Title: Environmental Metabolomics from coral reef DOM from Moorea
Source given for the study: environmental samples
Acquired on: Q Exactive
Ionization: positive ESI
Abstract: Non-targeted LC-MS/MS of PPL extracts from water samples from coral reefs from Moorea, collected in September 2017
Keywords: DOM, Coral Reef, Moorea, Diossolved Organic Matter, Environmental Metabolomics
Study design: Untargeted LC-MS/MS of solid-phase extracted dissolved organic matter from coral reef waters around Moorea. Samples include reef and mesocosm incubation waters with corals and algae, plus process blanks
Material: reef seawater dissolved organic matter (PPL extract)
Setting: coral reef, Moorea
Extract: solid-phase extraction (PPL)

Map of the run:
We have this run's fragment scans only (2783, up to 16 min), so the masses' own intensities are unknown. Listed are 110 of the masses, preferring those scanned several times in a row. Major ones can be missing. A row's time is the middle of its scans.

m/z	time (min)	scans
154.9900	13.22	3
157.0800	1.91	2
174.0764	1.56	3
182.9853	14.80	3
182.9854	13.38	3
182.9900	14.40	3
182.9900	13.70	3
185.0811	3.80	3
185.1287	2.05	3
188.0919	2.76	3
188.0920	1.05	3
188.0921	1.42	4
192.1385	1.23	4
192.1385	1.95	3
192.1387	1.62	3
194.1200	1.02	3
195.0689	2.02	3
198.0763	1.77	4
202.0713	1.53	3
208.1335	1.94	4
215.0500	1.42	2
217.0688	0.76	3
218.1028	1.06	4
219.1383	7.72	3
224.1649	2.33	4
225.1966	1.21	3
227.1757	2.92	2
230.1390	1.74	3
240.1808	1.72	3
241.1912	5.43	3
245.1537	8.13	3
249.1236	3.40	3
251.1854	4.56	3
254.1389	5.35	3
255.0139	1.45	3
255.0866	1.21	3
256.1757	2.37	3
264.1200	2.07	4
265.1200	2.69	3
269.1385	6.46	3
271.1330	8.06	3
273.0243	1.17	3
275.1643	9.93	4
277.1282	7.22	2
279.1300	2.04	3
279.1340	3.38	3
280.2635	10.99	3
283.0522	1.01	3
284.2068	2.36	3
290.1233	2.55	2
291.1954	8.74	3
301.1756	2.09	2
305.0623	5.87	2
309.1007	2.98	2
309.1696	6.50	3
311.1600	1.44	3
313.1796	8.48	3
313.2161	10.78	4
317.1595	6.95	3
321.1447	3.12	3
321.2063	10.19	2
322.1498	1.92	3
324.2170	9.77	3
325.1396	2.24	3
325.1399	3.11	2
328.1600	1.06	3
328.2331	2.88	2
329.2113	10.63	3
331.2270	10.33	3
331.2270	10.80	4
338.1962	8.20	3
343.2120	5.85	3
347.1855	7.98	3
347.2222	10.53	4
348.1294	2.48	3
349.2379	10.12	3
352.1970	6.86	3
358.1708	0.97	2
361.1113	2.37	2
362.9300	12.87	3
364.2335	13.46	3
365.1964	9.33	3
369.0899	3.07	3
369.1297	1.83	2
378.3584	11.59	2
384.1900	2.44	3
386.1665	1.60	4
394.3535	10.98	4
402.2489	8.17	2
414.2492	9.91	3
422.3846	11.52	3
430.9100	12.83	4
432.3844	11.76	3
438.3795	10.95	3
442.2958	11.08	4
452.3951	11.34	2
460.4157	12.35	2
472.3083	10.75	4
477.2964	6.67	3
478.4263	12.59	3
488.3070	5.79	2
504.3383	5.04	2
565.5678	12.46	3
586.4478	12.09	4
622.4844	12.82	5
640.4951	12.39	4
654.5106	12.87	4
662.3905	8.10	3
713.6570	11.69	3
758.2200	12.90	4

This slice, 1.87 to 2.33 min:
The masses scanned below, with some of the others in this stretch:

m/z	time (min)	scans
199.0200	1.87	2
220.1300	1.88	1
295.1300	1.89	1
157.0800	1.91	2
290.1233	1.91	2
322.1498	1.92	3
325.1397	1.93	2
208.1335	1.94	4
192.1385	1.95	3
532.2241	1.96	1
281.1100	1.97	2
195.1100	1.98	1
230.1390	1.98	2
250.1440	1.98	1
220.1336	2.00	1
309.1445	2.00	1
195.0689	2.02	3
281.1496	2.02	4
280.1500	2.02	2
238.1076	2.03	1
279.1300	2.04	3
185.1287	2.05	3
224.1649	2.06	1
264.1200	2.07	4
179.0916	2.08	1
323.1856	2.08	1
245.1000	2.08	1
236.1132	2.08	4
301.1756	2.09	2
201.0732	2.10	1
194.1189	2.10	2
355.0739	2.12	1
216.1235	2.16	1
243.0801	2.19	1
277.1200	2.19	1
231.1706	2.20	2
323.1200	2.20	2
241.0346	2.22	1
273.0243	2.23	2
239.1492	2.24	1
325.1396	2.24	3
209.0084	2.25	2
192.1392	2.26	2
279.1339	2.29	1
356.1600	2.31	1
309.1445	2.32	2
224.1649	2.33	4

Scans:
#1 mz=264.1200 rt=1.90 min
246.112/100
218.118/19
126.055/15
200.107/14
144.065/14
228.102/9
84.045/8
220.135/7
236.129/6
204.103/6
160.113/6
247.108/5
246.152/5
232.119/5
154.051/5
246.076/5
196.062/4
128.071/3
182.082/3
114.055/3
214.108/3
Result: Fragments with one fitting formula: 144.065 C6H10NO3+, 126.055 C6H8NO2+, 84.045 C4H6NO+.

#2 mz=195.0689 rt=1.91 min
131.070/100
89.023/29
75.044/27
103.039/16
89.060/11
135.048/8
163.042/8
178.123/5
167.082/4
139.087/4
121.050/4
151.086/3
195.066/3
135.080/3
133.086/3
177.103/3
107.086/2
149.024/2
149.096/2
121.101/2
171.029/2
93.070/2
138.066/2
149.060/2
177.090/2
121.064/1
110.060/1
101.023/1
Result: C7H15O4S+; most likely C7H14O4S as [M+H]+. No structure assigned. (p = 0.81).
Peak formulas, by exact mass: 75.044 = C3H7O2+; 89.023 = C3H5O3+; 89.060 = C4H9O2+; 103.039 = C4H7O3+ (loss of C3H8OS); 131.070 = C6H11O3+ (loss of CH4OS); 135.048 = C5H11O2S+ (loss of C2H4O2); 163.042 = C6H11O3S+ (loss of CH4O)

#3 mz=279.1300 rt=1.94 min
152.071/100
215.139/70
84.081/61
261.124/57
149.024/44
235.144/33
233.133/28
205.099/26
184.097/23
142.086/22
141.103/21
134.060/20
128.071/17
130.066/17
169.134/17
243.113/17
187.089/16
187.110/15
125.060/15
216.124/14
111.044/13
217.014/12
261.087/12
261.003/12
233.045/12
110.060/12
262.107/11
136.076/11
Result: Fragments with one fitting formula: 169.134 C9H17N2O+, 152.071 C8H10NO2+, 142.086 C7H12NO2+, 141.103 C7H13N2O+, 136.076 C8H10NO+, 128.071 C6H10NO2+, 125.060 C7H9O2+, 111.044 C6H7O2+, 110.060 C6H8NO+, 84.081 C5H10N+.

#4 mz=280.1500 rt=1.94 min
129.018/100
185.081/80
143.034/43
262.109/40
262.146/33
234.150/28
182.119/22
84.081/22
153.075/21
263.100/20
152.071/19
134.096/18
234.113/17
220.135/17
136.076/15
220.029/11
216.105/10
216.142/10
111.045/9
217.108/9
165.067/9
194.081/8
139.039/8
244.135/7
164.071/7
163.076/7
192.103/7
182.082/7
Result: Fragments with one fitting formula: 84.081 C5H10N+.

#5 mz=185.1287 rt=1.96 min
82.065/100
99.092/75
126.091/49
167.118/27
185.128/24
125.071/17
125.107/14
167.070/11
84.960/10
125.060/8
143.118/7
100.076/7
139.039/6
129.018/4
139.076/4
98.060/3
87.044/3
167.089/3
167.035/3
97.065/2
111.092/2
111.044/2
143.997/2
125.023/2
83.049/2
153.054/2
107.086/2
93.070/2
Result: The ion is C9H17N2O2+. (p = 0.98).
Peak formulas, by exact mass: 82.065 = C5H8N+; 99.092 = C5H11N2+ (loss of C4H6O2); 100.076 = C5H10NO+ (loss of C4H7NO); 125.060 = C7H9O2+ (loss of C2H8N2); 125.071 = C6H9N2O+ (loss of C3H8O); 125.107 = C7H13N2+ (loss of C2H4O2); 126.091 = C7H12NO+ (loss of C2H5NO); 143.118 = C7H15N2O+ (loss of C2H2O); 167.118 = C9H15N2O+ (loss of H2O); 185.128 = C9H17N2O2+ (precursor)

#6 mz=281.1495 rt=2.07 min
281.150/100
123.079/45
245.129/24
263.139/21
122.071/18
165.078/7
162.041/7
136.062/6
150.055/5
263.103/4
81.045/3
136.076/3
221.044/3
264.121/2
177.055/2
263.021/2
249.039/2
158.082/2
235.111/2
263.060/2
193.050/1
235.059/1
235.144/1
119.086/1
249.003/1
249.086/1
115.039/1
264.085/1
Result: C14H21N2O4+; most likely C14H20N2O4 as [M+H]+. No structure assigned.

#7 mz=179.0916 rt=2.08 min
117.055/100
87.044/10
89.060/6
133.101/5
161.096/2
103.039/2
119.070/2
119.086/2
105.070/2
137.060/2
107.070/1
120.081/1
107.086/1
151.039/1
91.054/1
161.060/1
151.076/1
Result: C7H15O5+; most likely C7H14O5 as [M+H]+. No structure assigned. (p = 0.99).
Structure candidates for C7H14O5 [M+H]+, most likely first: 2-(2-hydroxyethoxy)ethyl 2-methoxyacetate, COCC(=O)OCCOCCO, p=15%; not listed, p=85%
Peak formulas, by exact mass: 87.044 = C4H7O2+ (loss of C3H8O3); 89.060 = C4H9O2+ (loss of C3H6O3); 117.055 = C5H9O3+ (loss of C2H6O2)

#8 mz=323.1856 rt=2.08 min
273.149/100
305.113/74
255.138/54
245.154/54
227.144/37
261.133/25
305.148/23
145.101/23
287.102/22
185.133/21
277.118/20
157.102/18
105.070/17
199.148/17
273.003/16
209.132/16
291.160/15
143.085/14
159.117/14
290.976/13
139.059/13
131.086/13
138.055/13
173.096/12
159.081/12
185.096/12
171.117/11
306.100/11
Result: C18H27O5+; most likely C18H26O5 as [M+H]+. No structure assigned. (p = 0.82).
Peak formulas, by exact mass: 105.070 = C8H9+; 143.085 = C11H11+; 157.102 = C12H13+; 159.081 = C11H11O+; 159.117 = C12H15+; 171.117 = C13H15+; 173.096 = C12H13O+; 185.133 = C14H17+; 199.148 = C15H19+; 209.132 = C16H17+; 227.144 = C16H19O+; 245.154 = C16H21O2+ (loss of C2H6O3); 255.138 = C17H19O2+; 273.149 = C17H21O3+; 291.160 = C17H23O4+ (loss of CH4O)

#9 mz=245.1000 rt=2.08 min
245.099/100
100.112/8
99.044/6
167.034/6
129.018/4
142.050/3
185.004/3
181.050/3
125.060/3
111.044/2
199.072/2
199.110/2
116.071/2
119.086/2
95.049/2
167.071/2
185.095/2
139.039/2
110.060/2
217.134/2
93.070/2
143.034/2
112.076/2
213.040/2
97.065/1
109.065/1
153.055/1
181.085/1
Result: Ion formula probably C9H18NaO6+. A better scan would help confirm this.

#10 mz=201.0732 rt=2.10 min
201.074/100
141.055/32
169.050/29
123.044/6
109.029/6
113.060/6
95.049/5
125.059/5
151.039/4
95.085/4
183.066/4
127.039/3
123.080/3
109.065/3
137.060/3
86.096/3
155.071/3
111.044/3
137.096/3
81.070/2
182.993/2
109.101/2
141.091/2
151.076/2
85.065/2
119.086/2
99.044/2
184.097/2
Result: Comes out with scan 7, and the two masses fit one molecule, C7H14O5, as [M+H]+ there and [M+Na]+ here. So this ion is probably C7H14NaO5+.
Peak formulas, by exact mass: 81.070 = C6H9+; 85.065 = C5H9O+; 95.049 = C6H7O+; 99.044 = C5H7O2+; 109.029 = C6H5O2+; 109.065 = C7H9O+; 111.044 = C6H7O2+; 113.060 = C6H9O2+; 123.044 = C7H7O2+; 125.059 = C7H9O2+; 127.039 = C6H7O3+; 141.055 = C7H9O3+; 201.074 = C7H14NaO5+ (precursor)

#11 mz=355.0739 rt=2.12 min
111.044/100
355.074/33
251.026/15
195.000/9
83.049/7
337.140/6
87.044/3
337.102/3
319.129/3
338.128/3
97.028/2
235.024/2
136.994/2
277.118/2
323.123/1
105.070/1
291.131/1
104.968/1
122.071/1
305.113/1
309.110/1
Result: Fragments with one fitting formula: 111.044 C6H7O2+, 83.049 C5H7O+. Candidate ion formulas, none certain: C19H16O5P+, score 0.32.

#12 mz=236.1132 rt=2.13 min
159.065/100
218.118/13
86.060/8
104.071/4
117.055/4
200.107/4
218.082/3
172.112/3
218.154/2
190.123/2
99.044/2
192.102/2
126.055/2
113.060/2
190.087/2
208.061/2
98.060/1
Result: [M+NH4]+ of C9H14O6, probably triacetin, CC(=O)OCC(COC(C)=O)OC(C)=O. (p = 0.82).
Structure candidates for C9H14O6 [M+NH4]+, most likely first: triacetin, CC(=O)OCC(COC(C)=O)OC(C)=O, p=82%; 1,1-diacetyloxypropan-2-yl acetate, CC(=O)OC(C)C(OC(C)=O)OC(C)=O, p=4%; not listed, p=14%
Peak formulas, by exact mass: 117.055 = C5H9O3+; 159.065 = C7H11O4+ (loss of C2H7NO2)

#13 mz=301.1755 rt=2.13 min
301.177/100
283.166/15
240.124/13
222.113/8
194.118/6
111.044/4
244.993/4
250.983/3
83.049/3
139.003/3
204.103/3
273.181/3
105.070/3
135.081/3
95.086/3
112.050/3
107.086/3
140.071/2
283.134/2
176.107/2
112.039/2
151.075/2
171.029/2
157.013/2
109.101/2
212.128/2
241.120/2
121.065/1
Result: Ion formula probably C14H25N2O5+. A better scan would help confirm this. (p = 0.84).
Peak formulas, by exact mass: 83.049 = C5H7O+; 95.086 = C7H11+; 105.070 = C8H9+; 107.086 = C8H11+; 109.101 = C8H13+; 111.044 = C6H7O2+; 112.039 = C5H6NO2+; 121.065 = C8H9O+; 135.081 = C9H11O+; 140.071 = C7H10NO2+; 151.075 = C9H11O2+; 157.013 = C6H5O5+; 171.029 = C7H7O5+; 176.107 = C11H14NO+; 194.118 = C11H16NO2+; 204.103 = C12H14NO2+; 212.128 = C11H18NO3+ (loss of C3H7NO2); 222.113 = C12H16NO3+; 240.124 = C12H18NO4+ (loss of C2H7NO); 273.181 = C13H25N2O4+ (loss of CO); 283.166 = C14H23N2O4+ (loss of H2O); 301.177 = C14H25N2O5+ (precursor)

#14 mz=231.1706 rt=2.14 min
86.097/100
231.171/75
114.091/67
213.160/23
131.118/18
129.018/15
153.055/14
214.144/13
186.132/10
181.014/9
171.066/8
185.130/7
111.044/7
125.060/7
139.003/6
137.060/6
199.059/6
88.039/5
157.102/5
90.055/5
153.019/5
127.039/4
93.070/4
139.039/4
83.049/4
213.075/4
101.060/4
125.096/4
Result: C11H23N2O3+; most likely C11H22N2O3 as [M+H]+. No structure assigned. (p = 0.85).
Peak formulas, by exact mass: 83.049 = C5H7O+; 86.097 = C5H12N+; 88.039 = C3H6NO2+; 90.055 = C3H8NO2+; 93.070 = C7H9+; 111.044 = C6H7O2+; 114.091 = C6H12NO+; 125.060 = C7H9O2+; 127.039 = C6H7O3+; 131.118 = C6H15N2O+; 213.160 = C11H21N2O2+ (loss of H2O); 214.144 = C11H20NO3+ (loss of NH3); 231.171 = C11H23N2O3+ (precursor)

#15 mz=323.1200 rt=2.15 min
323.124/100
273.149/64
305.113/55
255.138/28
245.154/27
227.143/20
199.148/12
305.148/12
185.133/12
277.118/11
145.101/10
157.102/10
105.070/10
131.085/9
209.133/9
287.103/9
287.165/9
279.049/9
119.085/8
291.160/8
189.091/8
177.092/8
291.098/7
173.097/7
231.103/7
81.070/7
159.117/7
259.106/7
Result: Fragments with one fitting formula: 159.117 C12H15+, 157.102 C12H13+, 119.085 C9H11+, 105.070 C8H9+, 81.070 C6H9+.

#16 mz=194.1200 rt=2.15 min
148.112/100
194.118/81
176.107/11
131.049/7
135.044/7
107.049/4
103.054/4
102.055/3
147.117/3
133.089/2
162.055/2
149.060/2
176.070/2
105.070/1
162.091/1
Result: C11H16NO2+; most likely C11H15NO2 as [M+H]+. No structure assigned. (p = 0.88).
Peak formulas, by exact mass: 107.049 = C7H7O+ (loss of C4H9NO); 131.049 = C9H7O+; 135.044 = C8H7O2+ (loss of C3H9N); 148.112 = C10H14N+ (loss of CH2O2); 176.107 = C11H14NO+ (loss of H2O); 194.118 = C11H16NO2+ (precursor)

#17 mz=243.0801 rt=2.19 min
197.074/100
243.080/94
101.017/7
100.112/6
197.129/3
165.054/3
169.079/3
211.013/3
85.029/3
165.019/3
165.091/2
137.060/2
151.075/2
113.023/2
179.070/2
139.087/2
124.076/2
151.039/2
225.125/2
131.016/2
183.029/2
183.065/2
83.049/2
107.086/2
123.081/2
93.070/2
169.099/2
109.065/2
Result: C10H15N2O3S+; most likely C10H14N2O3S as [M+H]+. No structure assigned. (p = 0.82).
Structure candidates for C10H14N2O3S [M+H]+, most likely first: alpha-Dehydrobiotin, O=C(O)C=CCCC1SCC2NC(=O)NC21, p=13%; not listed, p=87%
Peak formulas, by exact mass: 101.017 = C3H5N2S+; 197.074 = C9H13N2OS+ (loss of CH2O2); 243.080 = C10H15N2O3S+ (precursor)

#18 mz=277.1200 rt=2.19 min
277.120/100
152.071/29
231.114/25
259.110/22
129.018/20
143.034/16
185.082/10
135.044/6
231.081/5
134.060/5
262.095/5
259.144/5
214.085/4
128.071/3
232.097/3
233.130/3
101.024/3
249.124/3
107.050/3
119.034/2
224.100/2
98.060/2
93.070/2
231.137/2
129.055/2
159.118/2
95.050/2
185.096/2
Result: C14H17N2O4+; most likely C14H16N2O4 as [M+H]+. No structure assigned. (p = 0.70).
Peak formulas, by exact mass: 93.070 = C7H9+; 95.050 = C6H7O+; 98.060 = C5H8NO+; 101.024 = C4H5O3+; 107.050 = C7H7O+; 119.034 = C4H7O4+; 128.071 = C6H10NO2+; 129.018 = C5H5O4+; 129.055 = C6H9O3+; 134.060 = C8H8NO+; 135.044 = C8H7O2+; 143.034 = C6H7O4+; 152.071 = C8H10NO2+; 159.118 = C12H15+; 185.096 = C13H13O+ (loss of CH4N2O3); 231.114 = C13H15N2O2+ (loss of CH2O2); 232.097 = C13H14NO3+ (loss of CH3NO); 249.124 = C13H17N2O3+ (loss of CO); 262.095 = C13H14N2O4+•; 277.120 = C14H17N2O4+ (precursor)

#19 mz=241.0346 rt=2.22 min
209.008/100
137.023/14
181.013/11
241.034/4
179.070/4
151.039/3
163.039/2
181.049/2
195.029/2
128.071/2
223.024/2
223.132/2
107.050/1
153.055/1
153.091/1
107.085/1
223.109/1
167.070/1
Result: C10H9O7+; most likely C10H8O7 as [M+H]+. No structure assigned. (p = 0.75).
Peak formulas, by exact mass: 137.023 = C7H5O3+; 181.013 = C8H5O5+ (loss of C2H4O2); 209.008 = C9H5O6+ (loss of CH4O); 241.034 = C10H9O7+ (precursor)

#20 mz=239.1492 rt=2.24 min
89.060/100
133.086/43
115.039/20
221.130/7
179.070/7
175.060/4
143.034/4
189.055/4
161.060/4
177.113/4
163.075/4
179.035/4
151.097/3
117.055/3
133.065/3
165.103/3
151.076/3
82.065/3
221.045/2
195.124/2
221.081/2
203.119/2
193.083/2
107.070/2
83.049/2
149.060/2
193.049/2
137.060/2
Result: Tentatively pentaethylene glycol, OCCOCCOCCOCCOCCO or a related isomer (C10H22O6, [M+H]+). A better scan would help confirm this. (p = 0.53).
Structure candidates for C10H22O6 [M+H]+, most likely first: pentaethylene glycol, OCCOCCOCCOCCOCCO, p=39%; not listed, p=61%
Peak formulas, by exact mass: 89.060 = C4H9O2+; 115.039 = C5H7O3+; 133.086 = C6H13O3+; 177.113 = C8H17O4+ (loss of C2H6O2)

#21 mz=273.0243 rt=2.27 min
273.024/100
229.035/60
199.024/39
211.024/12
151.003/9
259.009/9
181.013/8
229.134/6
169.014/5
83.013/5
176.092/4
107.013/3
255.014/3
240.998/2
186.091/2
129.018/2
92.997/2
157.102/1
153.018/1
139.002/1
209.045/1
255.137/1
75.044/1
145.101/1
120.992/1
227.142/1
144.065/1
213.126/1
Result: Ion formula probably C10H9O9+. (p = 0.82).
Peak formulas, by exact mass: 83.013 = C4H3O2+; 169.014 = C7H5O5+; 181.013 = C8H5O5+ (loss of C2H4O4); 199.024 = C8H7O6+ (loss of C2H2O3); 211.024 = C9H7O6+ (loss of CH2O3); 229.035 = C9H9O7+ (loss of CO2); 255.014 = C10H7O8+ (loss of H2O); 259.009 = C9H7O9+ (loss of CH2); 273.024 = C10H9O9+ (precursor)

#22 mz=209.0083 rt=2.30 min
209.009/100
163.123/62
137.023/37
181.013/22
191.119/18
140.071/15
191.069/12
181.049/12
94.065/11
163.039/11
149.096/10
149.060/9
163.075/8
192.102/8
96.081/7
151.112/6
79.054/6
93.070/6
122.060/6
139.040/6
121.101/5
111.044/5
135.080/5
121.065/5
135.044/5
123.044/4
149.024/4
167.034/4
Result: Ion formula probably C9H5O6+.

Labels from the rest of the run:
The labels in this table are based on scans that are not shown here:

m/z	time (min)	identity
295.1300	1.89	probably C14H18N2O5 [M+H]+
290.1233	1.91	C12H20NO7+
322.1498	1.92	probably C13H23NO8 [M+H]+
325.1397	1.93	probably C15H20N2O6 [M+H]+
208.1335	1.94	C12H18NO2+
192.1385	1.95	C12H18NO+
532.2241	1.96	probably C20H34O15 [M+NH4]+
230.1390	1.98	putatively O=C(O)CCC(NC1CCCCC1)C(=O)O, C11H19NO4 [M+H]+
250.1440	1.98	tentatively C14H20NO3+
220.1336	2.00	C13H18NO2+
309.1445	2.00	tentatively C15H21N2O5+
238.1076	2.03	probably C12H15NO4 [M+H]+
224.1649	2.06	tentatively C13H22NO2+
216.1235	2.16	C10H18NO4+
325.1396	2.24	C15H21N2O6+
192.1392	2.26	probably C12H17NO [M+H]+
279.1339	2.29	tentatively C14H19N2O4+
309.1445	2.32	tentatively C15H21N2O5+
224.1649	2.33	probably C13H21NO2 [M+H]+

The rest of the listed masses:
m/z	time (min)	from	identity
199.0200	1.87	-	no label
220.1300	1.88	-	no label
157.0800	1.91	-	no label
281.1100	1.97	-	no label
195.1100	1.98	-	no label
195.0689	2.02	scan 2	probably C7H14O4S [M+H]+
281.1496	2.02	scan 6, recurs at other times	probably C14H20N2O4 [M+H]+ (perhaps background, or a peak's tail)
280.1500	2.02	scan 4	no label
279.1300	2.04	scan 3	no label
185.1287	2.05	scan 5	C9H17N2O2+
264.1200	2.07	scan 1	no label
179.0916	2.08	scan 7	probably C7H14O5 [M+H]+
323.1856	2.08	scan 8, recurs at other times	probably C18H26O5 [M+H]+ (perhaps background, or a peak's tail)
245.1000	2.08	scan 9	tentatively C9H18NaO6+
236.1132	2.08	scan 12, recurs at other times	likely triacetin, C9H14O6 [M+NH4]+ (perhaps background, or a peak's tail)
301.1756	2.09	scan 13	tentatively C14H25N2O5+
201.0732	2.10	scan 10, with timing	probably [M+Na]+ of the molecule that gives 179.0916 (C7H14O5)
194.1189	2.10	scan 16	probably C11H15NO2 [M+H]+
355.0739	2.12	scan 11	no label
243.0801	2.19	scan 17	probably C10H14N2O3S [M+H]+
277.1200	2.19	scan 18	probably C14H16N2O4 [M+H]+
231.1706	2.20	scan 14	probably C11H22N2O3 [M+H]+
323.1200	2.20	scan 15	no label
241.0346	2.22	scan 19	probably C10H8O7 [M+H]+
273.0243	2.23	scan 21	tentatively C10H9O9+
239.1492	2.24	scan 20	tentatively pentaethylene glycol or an isomer, C10H22O6 [M+H]+, usually a lab contaminant
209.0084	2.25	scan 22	tentatively C9H5O6+
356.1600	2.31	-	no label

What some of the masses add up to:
- At 2.08 min, 2 masses probably come from one molecule, C7H14O5: 179.0916 [M+H]+ and 201.0732 [M+Na]+.